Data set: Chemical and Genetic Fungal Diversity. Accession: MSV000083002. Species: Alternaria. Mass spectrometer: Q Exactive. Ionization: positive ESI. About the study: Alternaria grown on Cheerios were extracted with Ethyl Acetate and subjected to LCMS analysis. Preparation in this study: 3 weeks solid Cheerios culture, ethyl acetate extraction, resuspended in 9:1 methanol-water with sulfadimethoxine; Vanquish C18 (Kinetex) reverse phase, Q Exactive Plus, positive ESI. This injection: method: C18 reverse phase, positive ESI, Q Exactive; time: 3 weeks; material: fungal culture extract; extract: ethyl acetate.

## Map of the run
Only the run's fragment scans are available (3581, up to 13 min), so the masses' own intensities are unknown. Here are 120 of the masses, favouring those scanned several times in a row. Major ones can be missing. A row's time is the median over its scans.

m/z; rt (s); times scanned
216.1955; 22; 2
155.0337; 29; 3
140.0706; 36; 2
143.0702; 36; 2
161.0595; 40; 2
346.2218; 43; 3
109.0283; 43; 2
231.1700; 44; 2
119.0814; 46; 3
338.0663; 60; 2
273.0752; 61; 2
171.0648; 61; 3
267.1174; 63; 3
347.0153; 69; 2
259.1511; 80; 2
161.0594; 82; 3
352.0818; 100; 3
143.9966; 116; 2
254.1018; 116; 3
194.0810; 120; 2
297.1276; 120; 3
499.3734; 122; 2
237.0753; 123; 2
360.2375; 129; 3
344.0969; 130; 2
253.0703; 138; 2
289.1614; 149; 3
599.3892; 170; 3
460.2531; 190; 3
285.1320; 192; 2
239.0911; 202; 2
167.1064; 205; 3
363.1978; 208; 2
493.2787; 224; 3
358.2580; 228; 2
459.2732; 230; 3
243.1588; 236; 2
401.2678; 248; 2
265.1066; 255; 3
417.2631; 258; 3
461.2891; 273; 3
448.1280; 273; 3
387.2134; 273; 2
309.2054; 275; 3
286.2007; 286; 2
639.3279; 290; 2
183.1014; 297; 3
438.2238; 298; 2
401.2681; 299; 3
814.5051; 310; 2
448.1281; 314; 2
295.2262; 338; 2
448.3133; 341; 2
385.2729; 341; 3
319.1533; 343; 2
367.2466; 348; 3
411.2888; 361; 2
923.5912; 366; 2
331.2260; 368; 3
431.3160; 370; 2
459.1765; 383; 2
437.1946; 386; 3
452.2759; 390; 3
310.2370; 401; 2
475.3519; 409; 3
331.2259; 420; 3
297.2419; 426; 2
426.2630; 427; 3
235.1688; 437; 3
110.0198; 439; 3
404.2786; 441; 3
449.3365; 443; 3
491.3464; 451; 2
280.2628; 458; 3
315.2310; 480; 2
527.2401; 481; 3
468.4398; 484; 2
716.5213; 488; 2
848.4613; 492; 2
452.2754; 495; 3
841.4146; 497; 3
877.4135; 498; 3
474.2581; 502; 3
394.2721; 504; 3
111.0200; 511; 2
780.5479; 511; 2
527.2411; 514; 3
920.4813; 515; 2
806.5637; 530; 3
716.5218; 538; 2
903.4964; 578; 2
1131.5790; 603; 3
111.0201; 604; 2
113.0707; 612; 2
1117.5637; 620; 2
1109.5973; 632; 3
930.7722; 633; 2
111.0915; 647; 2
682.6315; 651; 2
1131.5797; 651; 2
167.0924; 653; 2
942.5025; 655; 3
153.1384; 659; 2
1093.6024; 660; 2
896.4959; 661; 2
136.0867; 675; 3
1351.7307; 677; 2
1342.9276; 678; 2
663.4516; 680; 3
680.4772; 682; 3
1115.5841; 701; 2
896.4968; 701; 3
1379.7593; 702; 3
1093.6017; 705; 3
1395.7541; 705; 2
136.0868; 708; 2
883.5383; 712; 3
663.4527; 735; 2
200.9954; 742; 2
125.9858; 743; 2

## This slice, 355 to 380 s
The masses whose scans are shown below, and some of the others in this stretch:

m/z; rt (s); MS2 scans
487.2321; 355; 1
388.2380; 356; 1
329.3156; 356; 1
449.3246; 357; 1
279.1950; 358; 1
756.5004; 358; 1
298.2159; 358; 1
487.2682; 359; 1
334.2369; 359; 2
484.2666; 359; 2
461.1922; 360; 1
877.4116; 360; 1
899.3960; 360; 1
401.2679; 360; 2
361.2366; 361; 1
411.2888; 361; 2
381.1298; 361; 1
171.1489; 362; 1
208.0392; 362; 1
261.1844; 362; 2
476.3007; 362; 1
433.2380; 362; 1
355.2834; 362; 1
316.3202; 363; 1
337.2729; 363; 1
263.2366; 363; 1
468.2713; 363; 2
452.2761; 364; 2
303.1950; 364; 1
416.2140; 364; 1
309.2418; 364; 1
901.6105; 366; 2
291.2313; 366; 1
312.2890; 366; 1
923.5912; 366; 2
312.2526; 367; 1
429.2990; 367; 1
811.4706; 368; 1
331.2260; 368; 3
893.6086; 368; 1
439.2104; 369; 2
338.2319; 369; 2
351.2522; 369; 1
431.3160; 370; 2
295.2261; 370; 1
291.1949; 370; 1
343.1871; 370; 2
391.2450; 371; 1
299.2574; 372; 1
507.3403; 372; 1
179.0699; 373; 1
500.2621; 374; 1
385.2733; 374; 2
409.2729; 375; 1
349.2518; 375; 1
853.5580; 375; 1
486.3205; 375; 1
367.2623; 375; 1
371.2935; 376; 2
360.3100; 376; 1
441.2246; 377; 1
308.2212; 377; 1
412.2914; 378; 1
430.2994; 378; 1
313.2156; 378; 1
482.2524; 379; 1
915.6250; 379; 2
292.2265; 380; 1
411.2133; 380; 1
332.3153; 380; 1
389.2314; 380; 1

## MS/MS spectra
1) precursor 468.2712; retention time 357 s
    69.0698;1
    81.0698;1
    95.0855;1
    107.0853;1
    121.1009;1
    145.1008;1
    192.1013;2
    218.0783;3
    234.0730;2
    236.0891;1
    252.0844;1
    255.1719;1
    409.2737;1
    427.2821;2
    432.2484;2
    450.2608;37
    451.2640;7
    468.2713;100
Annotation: Ion C26H39NNaO5+, likely [M+Na]+ of C26H39NO5; structure open. Confidence 0.84.
Peak formulas, by exact mass: m/z 468.2713 C26H39NNaO5+ (precursor) | m/z 450.2608 C26H37NNaO4+ (H2O lost) | m/z 234.0730 C10H13NNaO4+ | m/z 218.0783 C10H13NNaO3+ | m/z 192.1013 C11H14NO2+

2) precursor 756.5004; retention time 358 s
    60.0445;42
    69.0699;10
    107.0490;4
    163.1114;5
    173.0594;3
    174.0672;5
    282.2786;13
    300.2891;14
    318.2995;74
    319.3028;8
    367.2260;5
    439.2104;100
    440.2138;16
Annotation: Small ions: 69.0699 C5H9+, 60.0445 C2H6NO+. No formula scored well. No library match.

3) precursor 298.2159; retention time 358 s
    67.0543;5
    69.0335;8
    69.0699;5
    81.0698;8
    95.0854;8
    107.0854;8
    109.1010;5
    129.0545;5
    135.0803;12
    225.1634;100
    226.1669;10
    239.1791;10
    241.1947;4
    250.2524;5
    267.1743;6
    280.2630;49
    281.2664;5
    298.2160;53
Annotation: Best ion formula, uncertain: C20H28NO+. Confidence 0.65.
Peak formulas, by exact mass: m/z 298.2160 C20H28NO+ (precursor) | m/z 267.1743 C19H23O+ (CH5N lost) | m/z 241.1947 C18H25+ (C2H3NO lost) | m/z 239.1791 C18H23+ (C2H5NO lost) | m/z 225.1634 C17H21+ (C3H7NO lost) | m/z 135.0803 C9H11O+ | m/z 109.1010 C8H13+ | m/z 107.0854 C8H11+ | m/z 95.0854 C7H11+ | m/z 81.0698 C6H9+ | m/z 69.0699 C5H9+ | m/z 69.0335 C4H5O+ | m/z 67.0543 C5H7+

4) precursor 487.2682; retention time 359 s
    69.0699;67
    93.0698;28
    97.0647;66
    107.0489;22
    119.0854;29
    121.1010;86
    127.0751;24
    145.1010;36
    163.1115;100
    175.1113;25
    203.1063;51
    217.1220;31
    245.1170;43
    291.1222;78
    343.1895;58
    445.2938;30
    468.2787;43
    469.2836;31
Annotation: Best ion formula, uncertain: C28H39O7+. Confidence 0.65.
Peak formulas, by exact mass: m/z 343.1895 C21H27O4+ | m/z 291.1222 C16H19O5+ | m/z 245.1170 C15H17O3+ | m/z 217.1220 C14H17O2+ | m/z 203.1063 C13H15O2+ | m/z 175.1113 C12H15O+ | m/z 163.1115 C11H15O+ | m/z 145.1010 C11H13+ | m/z 127.0751 C7H11O2+ | m/z 121.1010 C9H13+ | m/z 119.0854 C9H11+ | m/z 107.0489 C7H7O+ | m/z 97.0647 C6H9O+ | m/z 93.0698 C7H9+ | m/z 69.0699 C5H9+

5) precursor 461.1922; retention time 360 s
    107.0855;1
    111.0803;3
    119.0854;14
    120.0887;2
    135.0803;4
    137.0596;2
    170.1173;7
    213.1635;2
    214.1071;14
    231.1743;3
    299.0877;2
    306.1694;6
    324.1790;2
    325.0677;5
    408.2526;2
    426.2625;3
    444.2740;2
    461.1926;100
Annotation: Best ion formula, uncertain: C26H30NaO6+. This scan alone may not settle the call.

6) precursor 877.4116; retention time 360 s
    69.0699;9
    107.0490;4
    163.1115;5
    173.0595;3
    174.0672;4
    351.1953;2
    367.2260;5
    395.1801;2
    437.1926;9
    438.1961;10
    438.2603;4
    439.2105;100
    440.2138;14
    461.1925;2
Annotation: Possibly a dimer of the ion at 439.2105. Small ions: 163.1115 C11H15O+, 69.0699 C5H9+. No formula scored well. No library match.

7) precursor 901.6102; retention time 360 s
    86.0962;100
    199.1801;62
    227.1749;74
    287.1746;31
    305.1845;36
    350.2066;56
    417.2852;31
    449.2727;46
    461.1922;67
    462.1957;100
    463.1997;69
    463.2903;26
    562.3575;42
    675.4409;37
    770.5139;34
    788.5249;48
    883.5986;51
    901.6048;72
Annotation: Losses from the precursor: H2O to 883.5986. Small ions: 86.0962 C5H12N+. Possible markers: 86.0962 (leucine or isoleucine immonium). No formula scored well. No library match.

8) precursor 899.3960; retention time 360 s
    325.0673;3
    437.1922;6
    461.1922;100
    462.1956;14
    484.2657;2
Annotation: Best ion formula, uncertain: C52H60NaO12+. Confidence 0.88.
Peak formulas, by exact mass: m/z 461.1922 C26H30NaO6+ | m/z 437.1922 C24H30NaO6+

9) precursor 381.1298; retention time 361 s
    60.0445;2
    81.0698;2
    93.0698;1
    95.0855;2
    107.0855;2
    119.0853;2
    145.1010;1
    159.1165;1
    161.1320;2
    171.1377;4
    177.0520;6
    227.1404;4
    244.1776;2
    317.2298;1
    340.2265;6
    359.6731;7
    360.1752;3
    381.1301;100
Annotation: Ion C20H22NaO6+, likely [M+Na]+ of C20H22O6; structure open.

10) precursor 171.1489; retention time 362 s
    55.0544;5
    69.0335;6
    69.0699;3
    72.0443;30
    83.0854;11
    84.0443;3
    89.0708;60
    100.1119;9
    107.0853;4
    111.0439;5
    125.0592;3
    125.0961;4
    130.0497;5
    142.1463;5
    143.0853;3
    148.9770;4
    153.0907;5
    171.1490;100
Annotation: [M+H]+ of C9H18N2O; best candidate, uncertain: 3-Cyclohexyl-1,1-dimethylurea, CN(C)C(=O)NC1CCCCC1. Confidence 0.60.
Structure candidates for C9H18N2O [M+H]+, most likely first: 3-Cyclohexyl-1,1-dimethylurea, CN(C)C(=O)NC1CCCCC1: 0.60 | none of these: 0.40
Peak formulas, by exact mass: m/z 171.1490 C9H19N2O+ (precursor) | m/z 125.0961 C8H13O+ (CH6N2 lost) | m/z 107.0853 C8H11+ | m/z 100.1119 C6H14N+ (C3H5NO lost) | m/z 89.0708 C3H9N2O+ (C6H10 lost) | m/z 84.0443 C4H6NO+ (C5H13N lost) | m/z 83.0854 C6H11+ (C3H8N2O lost) | m/z 72.0443 C3H6NO+ (C6H13N lost) | m/z 69.0699 C5H9+ | m/z 69.0335 C4H5O+ | m/z 55.0544 C4H7+

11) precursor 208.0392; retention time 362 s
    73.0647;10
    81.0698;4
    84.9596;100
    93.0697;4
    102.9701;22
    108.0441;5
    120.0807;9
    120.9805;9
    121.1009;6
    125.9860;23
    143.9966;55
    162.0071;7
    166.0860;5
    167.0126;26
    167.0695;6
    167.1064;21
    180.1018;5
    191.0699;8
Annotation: Likely calcium adduct ion: CaC7H10N3O2+. This scan alone may not settle the call. Confidence 0.79.

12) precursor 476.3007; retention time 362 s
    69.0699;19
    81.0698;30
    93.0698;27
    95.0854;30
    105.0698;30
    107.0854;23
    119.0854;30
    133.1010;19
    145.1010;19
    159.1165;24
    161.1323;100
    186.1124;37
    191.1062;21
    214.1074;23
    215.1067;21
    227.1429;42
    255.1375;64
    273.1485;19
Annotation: Formula candidates: C27H42NO6+ 0.61. If C27H42NO6+: assigned ions: 273.1485 C17H21O3+, 255.1375 C17H19O2+, 227.1429 C16H19O+, 215.1067 C14H15O2+, 214.1074 C10H16NO4+, 191.1062 C12H15O2+, 186.1124 C9H16NO3+, 161.1323 C12H17+, 159.1165 C12H15+, 145.1010 C11H13+, 133.1010 C10H13+, 119.0854 C9H11+, 107.0854 C8H11+, 105.0698 C8H9+, 95.0854 C7H11+, 93.0698 C7H9+, 81.0698 C6H9+, 69.0699 C5H9+. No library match. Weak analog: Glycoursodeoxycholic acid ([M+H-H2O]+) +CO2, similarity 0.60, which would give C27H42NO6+.

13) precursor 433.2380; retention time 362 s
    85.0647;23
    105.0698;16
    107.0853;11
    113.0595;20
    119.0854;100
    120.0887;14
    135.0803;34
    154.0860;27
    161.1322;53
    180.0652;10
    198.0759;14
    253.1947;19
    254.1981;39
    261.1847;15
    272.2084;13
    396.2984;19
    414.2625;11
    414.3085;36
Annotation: Small ions: 161.1322 C12H17+, 154.0860 C8H12NO2+, 135.0803 C9H11O+, 119.0854 C9H11+, 113.0595 C6H9O2+, 107.0853 C8H11+, 105.0698 C8H9+, 85.0647 C5H9O+. No formula scored well. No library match.

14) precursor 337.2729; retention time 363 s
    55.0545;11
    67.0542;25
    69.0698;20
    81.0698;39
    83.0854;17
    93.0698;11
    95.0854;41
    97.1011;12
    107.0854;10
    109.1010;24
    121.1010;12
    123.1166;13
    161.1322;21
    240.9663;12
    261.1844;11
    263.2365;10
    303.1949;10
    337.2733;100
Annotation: Tentatively the lipid MG 18:2 (C21H38O4, [M+H-H2O]+). Confidence 0.68.
Peak formulas, by exact mass: m/z 337.2733 C21H37O3+ (precursor) | m/z 263.2365 C18H31O+ (C3H6O2 lost) | m/z 161.1322 C12H17+ | m/z 123.1166 C9H15+ | m/z 121.1010 C9H13+ | m/z 109.1010 C8H13+ | m/z 107.0854 C8H11+ | m/z 97.1011 C7H13+ | m/z 95.0854 C7H11+ | m/z 93.0698 C7H9+ | m/z 83.0854 C6H11+ | m/z 81.0698 C6H9+ | m/z 69.0698 C5H9+ | m/z 67.0542 C5H7+ | m/z 55.0545 C4H7+

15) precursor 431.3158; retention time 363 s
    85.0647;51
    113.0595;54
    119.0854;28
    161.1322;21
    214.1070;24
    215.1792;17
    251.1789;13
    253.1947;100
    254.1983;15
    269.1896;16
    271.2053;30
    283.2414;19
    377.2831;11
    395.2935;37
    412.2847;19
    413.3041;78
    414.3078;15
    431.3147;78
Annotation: Ion C27H43O4+, likely [M+H]+ of C27H42O4; structure open. Confidence 0.81. Class: Steroids and steroid derivatives.
Peak formulas, by exact mass: m/z 431.3147 C27H43O4+ (precursor) | m/z 413.3041 C27H41O3+ (H2O lost) | m/z 395.2935 C27H39O2+ (2 H2O lost) | m/z 377.2831 C27H37O+ (3 H2O lost) | m/z 283.2414 C21H31+ | m/z 271.2053 C19H27O+ | m/z 269.1896 C19H25O+ | m/z 253.1947 C19H25+ | m/z 215.1792 C16H23+ | m/z 161.1322 C12H17+ | m/z 119.0854 C9H11+ | m/z 113.0595 C6H9O2+ | m/z 85.0647 C5H9O+

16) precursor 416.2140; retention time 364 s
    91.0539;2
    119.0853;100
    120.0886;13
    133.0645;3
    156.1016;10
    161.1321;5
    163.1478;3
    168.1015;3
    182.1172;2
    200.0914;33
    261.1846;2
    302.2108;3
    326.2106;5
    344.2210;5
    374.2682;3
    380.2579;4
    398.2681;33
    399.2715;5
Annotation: Best ion formula, uncertain: C24H31O6+. The selected precursor is its M+1 isotope peak. Confidence 0.72.

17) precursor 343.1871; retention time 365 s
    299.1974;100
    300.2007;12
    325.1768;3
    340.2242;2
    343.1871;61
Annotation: Ion C19H28NaO4+, likely [M+Na]+ of C19H28O4; structure open. Confidence 0.78.
Peak formulas, by exact mass: m/z 343.1871 C19H28NaO4+ (precursor) | m/z 299.1974 C18H28NaO2+ (CO2 lost)

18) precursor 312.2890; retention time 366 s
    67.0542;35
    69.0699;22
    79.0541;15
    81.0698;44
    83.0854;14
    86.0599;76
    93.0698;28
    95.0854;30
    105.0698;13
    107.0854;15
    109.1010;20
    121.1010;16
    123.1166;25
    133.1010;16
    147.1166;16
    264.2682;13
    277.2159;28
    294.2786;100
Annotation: Tentatively the lipid SPB 19:2;O2 (C19H37NO2, [M+H]+). Confidence 0.86.
Peak formulas, by exact mass: m/z 294.2786 C19H36NO+ (H2O lost) | m/z 264.2682 C18H34N+ (CH4O2 lost) | m/z 147.1166 C11H15+ | m/z 133.1010 C10H13+ | m/z 123.1166 C9H15+ | m/z 121.1010 C9H13+ | m/z 109.1010 C8H13+ | m/z 107.0854 C8H11+ | m/z 105.0698 C8H9+ | m/z 95.0854 C7H11+ | m/z 93.0698 C7H9+ | m/z 86.0599 C4H8NO+ | m/z 83.0854 C6H11+ | m/z 81.0698 C6H9+ | m/z 79.0541 C6H7+ | m/z 69.0699 C5H9+ | m/z 67.0542 C5H7+

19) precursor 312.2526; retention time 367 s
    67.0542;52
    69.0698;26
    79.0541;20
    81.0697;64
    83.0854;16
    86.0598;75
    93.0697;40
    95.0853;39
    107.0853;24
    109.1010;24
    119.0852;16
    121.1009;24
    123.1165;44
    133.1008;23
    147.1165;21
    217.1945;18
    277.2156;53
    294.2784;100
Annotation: The ion is C18H34NO3+. Confidence 0.98.
Peak formulas, by exact mass: m/z 277.2156 C18H29O2+ (H2O + NH3 lost) | m/z 217.1945 C16H25+ | m/z 147.1165 C11H15+ | m/z 133.1008 C10H13+ | m/z 123.1165 C9H15+ | m/z 121.1009 C9H13+ | m/z 119.0852 C9H11+ | m/z 109.1010 C8H13+ | m/z 107.0853 C8H11+ | m/z 95.0853 C7H11+ | m/z 93.0697 C7H9+ | m/z 83.0854 C6H11+ | m/z 81.0697 C6H9+ | m/z 79.0541 C6H7+ | m/z 69.0698 C5H9+ | m/z 67.0542 C5H7+

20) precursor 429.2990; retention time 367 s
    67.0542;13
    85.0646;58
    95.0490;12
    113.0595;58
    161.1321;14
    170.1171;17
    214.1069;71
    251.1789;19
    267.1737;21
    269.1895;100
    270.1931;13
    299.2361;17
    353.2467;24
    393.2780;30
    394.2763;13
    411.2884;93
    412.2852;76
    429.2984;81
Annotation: Ion C27H41O4+, likely [M+H]+ of C27H40O4; structure open. Confidence 0.80.
Peak formulas, by exact mass: m/z 429.2984 C27H41O4+ (precursor) | m/z 411.2884 C27H39O3+ (H2O lost) | m/z 393.2780 C27H37O2+ (2 H2O lost) | m/z 353.2467 C24H33O2+ (C3H8O2 lost) | m/z 299.2361 C21H31O+ | m/z 269.1895 C19H25O+ | m/z 267.1737 C19H23O+ | m/z 251.1789 C19H23+ | m/z 161.1321 C12H17+ | m/z 113.0595 C6H9O2+ | m/z 95.0490 C6H7O+ | m/z 85.0646 C5H9O+ | m/z 67.0542 C5H7+

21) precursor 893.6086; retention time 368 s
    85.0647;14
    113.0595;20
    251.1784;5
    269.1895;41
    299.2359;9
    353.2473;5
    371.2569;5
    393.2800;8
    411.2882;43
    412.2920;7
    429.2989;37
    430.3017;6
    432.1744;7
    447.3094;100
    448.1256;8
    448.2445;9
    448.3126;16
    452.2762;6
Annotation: Best ion formula, uncertain: C54H85O10+. Confidence 0.56.
Peak formulas, by exact mass: m/z 447.3094 C27H43O5+ | m/z 429.2989 C27H41O4+ | m/z 411.2882 C27H39O3+ | m/z 371.2569 C24H35O3+ | m/z 353.2473 C24H33O2+ | m/z 299.2359 C21H31O+ | m/z 269.1895 C19H25O+ | m/z 251.1784 C19H23+ | m/z 113.0595 C6H9O2+ | m/z 85.0647 C5H9O+

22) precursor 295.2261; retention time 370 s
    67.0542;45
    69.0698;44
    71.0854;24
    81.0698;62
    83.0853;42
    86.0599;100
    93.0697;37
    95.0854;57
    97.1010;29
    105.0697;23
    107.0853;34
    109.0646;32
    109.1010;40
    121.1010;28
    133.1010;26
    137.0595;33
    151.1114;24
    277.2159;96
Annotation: The ion is C18H31O3+. Confidence 1.00.
Peak formulas, by exact mass: m/z 277.2159 C18H29O2+ (H2O lost) | m/z 151.1114 C10H15O+ | m/z 137.0595 C8H9O2+ | m/z 133.1010 C10H13+ | m/z 121.1010 C9H13+ | m/z 109.1010 C8H13+ | m/z 109.0646 C7H9O+ | m/z 107.0853 C8H11+ | m/z 105.0697 C8H9+ | m/z 97.1010 C7H13+ | m/z 95.0854 C7H11+ | m/z 93.0697 C7H9+ | m/z 83.0853 C6H11+ | m/z 81.0698 C6H9+ | m/z 71.0854 C5H11+ | m/z 69.0698 C5H9+ | m/z 67.0542 C5H7+

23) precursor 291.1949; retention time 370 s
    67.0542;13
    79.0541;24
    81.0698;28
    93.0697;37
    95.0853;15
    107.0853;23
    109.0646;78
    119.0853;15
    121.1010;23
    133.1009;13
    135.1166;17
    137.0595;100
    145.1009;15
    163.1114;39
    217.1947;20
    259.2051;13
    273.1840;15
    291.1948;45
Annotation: Tentatively the lipid FA 18:5;O (C18H26O3, [M+H]+). Confidence 0.55.
Peak formulas, by exact mass: m/z 291.1948 C18H27O3+ (precursor) | m/z 273.1840 C18H25O2+ (H2O lost) | m/z 217.1947 C16H25+ (C2H2O3 lost) | m/z 163.1114 C11H15O+ | m/z 145.1009 C11H13+ | m/z 137.0595 C8H9O2+ | m/z 135.1166 C10H15+ | m/z 133.1009 C10H13+ | m/z 121.1010 C9H13+ | m/z 119.0853 C9H11+ | m/z 109.0646 C7H9O+ | m/z 107.0853 C8H11+ | m/z 95.0853 C7H11+ | m/z 93.0697 C7H9+ | m/z 81.0698 C6H9+ | m/z 79.0541 C6H7+ | m/z 67.0542 C5H7+

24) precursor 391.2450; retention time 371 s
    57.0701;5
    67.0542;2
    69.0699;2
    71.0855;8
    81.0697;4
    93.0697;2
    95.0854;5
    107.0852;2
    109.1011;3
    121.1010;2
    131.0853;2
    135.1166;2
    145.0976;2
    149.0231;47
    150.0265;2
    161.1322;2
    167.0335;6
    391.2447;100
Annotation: Ion C21H36NaO5+, likely [M+Na]+ of C21H36O5; structure open. This scan alone may not settle the call. Confidence 0.87.
Peak formulas, by exact mass: m/z 391.2447 C21H36NaO5+ (precursor) | m/z 167.0335 C8H7O4+ | m/z 149.0231 C8H5O3+ | m/z 135.1166 C10H15+ | m/z 109.1011 C8H13+ | m/z 107.0852 C8H11+ | m/z 95.0854 C7H11+ | m/z 81.0697 C6H9+ | m/z 71.0855 C5H11+ | m/z 57.0701 C4H9+

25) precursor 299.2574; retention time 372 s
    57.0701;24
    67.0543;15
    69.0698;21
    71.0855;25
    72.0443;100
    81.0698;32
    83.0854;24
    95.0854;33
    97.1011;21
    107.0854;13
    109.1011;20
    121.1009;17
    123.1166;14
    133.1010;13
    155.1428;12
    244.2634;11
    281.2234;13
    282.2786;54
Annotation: Ion C18H35O3+, likely [M+H]+ of C18H34O3; structure open. Confidence 0.74.
Structure candidates for C18H34O3 [M+H]+, most likely first: FA 18:1+1O, CCCCCCCCC1OC1CCCCCCCC(=O)O: 0.08 | none of these: 0.92
Peak formulas, by exact mass: m/z 155.1428 C10H19O+ | m/z 133.1010 C10H13+ | m/z 123.1166 C9H15+ | m/z 121.1009 C9H13+ | m/z 109.1011 C8H13+ | m/z 107.0854 C8H11+ | m/z 97.1011 C7H13+ | m/z 95.0854 C7H11+ | m/z 83.0854 C6H11+ | m/z 81.0698 C6H9+ | m/z 71.0855 C5H11+ | m/z 69.0698 C5H9+ | m/z 67.0543 C5H7+ | m/z 57.0701 C4H9+

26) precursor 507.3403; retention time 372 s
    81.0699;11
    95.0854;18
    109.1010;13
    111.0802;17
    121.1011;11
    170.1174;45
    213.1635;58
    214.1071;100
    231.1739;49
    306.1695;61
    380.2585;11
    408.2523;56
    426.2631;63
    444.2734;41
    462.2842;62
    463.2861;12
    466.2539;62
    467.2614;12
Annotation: Small ions: 170.1174 C9H16NO2+, 121.1011 C9H13+, 111.0802 C7H11O+, 109.1010 C8H13+, 95.0854 C7H11+, 81.0699 C6H9+. No formula scored well. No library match.

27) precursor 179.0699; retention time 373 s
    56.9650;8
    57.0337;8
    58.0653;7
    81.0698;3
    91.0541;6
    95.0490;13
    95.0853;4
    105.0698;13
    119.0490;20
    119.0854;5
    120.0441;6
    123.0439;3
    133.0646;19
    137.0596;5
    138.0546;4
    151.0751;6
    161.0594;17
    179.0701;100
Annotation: Ion C10H11O3+, likely [M+H]+ of C10H10O3; structure open. Confidence 0.88.
Peak formulas, by exact mass: m/z 179.0701 C10H11O3+ (precursor) | m/z 161.0594 C10H9O2+ (H2O lost) | m/z 151.0751 C9H11O2+ (CO lost) | m/z 137.0596 C8H9O2+ (C2H2O lost) | m/z 133.0646 C9H9O+ (CH2O2 lost) | m/z 123.0439 C7H7O2+ (C3H4O lost) | m/z 119.0490 C8H7O+ (C2H4O2 lost) | m/z 105.0698 C8H9+ (C2H2O3 lost) | m/z 95.0853 C7H11+ (C3O3 lost) | m/z 95.0490 C6H7O+ (C4H4O2 lost) | m/z 91.0541 C7H7+ (C3H4O3 lost) | m/z 81.0698 C6H9+ (C4H2O3 lost) | m/z 57.0337 C3H5O+

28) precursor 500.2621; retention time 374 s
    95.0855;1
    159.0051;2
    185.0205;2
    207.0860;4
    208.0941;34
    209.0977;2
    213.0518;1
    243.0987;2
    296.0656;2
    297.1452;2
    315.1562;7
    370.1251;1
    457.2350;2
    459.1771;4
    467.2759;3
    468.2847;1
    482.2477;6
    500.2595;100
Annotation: Formula candidates: C21H43NO10P+ 0.30; C26H39NNaO7+ 0.12. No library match.

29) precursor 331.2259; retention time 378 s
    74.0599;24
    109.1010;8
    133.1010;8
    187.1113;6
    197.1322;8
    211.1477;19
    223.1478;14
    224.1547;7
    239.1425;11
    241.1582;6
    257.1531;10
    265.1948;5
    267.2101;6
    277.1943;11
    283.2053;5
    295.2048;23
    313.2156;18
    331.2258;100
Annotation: The ion is C21H31O3+. Confidence 0.93.
Structure candidates for C21H30O3 [M+H]+, most likely first: Bezisterim, C#CC1(O)CCC2C3C(O)C=C4CC(O)CCC4(C)C3CCC21C: 0.12 | CC=C(C)C1C(C)=CC2C(O)CCC(C)C2C1=CC=CCC(=O)O: 0.07 | none of these: 0.81
Peak formulas, by exact mass: m/z 331.2258 C21H31O3+ (precursor) | m/z 313.2156 C21H29O2+ (H2O lost) | m/z 295.2048 C21H27O+ (2 H2O lost) | m/z 283.2053 C20H27O+ (CH4O2 lost) | m/z 277.1943 C21H25+ (3 H2O lost) | m/z 267.2101 C20H27+ (CH2O2 + H2O lost) | m/z 265.1948 C20H25+ | m/z 257.1531 C17H21O2+ (C4H10O lost) | m/z 241.1582 C17H21O+ (C4H10O2 lost) | m/z 224.1547 C17H20+• | m/z 211.1477 C16H19+ | m/z 197.1322 C15H17+ | m/z 187.1113 C13H15O+ | m/z 133.1010 C10H13+ | m/z 109.1010 C8H13+

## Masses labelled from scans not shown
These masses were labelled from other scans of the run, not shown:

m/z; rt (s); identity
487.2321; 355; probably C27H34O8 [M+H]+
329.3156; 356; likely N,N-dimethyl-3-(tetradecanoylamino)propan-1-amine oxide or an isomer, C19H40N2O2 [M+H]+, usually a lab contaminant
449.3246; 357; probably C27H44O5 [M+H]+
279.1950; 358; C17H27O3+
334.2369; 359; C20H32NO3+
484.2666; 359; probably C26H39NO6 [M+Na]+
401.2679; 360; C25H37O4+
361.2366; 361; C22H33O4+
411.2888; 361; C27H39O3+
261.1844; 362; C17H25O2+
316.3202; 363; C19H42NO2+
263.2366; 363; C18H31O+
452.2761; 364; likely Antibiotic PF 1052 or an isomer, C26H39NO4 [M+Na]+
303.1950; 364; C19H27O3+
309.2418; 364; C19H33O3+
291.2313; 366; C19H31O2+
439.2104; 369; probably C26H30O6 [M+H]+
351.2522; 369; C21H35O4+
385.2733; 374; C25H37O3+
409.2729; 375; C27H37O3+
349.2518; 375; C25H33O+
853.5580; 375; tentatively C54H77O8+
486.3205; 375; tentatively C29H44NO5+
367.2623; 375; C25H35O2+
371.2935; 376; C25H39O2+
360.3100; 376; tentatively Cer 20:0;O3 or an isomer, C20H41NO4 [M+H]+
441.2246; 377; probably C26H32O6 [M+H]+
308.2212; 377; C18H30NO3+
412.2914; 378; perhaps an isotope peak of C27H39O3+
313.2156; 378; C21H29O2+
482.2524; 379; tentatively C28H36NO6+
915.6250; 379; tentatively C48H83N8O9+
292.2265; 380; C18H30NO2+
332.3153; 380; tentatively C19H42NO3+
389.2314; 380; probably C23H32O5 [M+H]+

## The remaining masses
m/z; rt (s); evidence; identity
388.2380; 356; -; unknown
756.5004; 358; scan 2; unknown
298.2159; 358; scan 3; tentatively C20H28NO+
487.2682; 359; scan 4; tentatively C28H39O7+
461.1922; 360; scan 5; tentatively C26H30NaO6+
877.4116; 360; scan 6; unknown
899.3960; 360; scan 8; tentatively C52H60NaO12+
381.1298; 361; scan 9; probably C20H22O6 [M+Na]+
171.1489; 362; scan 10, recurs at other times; tentatively 3-Cyclohexyl-1,1-dimethylurea, C9H18N2O [M+H]+ (perhaps background, or a peak's tail)
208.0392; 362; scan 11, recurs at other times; probably a calcium adduct ion (perhaps background, or a peak's tail)
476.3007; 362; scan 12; unknown
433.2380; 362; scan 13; unknown
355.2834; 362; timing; probably [M+H]+ of the molecule that gives 337.2729 (tentatively MG 18:2)
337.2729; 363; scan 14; tentatively MG 18:2, C21H38O4 [M+H-H2O]+
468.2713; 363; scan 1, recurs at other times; probably C26H39NO5 [M+Na]+ (perhaps background, or a peak's tail)
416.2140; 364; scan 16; perhaps an isotope peak of C24H31O6+
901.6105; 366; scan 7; unknown
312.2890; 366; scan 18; tentatively SPB 19:2;O2, C19H37NO2 [M+H]+
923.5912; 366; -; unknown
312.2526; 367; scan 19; C18H34NO3+
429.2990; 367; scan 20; probably C27H40O4 [M+H]+
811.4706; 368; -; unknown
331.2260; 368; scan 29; C21H31O3+
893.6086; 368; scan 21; tentatively C54H85O10+
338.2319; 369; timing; probably [M+NH4]+ of the molecule that gives 343.1871 (C19H28O4)
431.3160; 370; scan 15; probably C27H42O4 [M+H]+
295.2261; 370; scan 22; C18H31O3+
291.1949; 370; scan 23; tentatively FA 18:5;O, C18H26O3 [M+H]+
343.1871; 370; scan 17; probably C19H28O4 [M+Na]+
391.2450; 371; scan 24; probably C21H36O5 [M+Na]+
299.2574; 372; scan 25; probably C18H34O3 [M+H]+
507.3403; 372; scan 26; unknown
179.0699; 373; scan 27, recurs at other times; probably C10H10O3 [M+H]+ (perhaps background, or a peak's tail)
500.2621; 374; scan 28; unknown
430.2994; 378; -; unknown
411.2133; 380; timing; probably [M+Na]+ of the molecule that gives 389.2314 (C23H32O5)

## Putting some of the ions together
- At 363 s, 2 masses probably come from one molecule, tentatively MG 18:2 (C21H38O4): 337.2729 [M+H-H2O]+ and 355.2834 [M+H]+.
- At 370 s, 2 masses probably come from one molecule, C19H28O4: 343.1871 [M+Na]+ and 338.2319 [M+NH4]+.
- At 380 s, 2 masses probably come from one molecule, C23H32O5: 389.2314 [M+H]+ and 411.2133 [M+Na]+.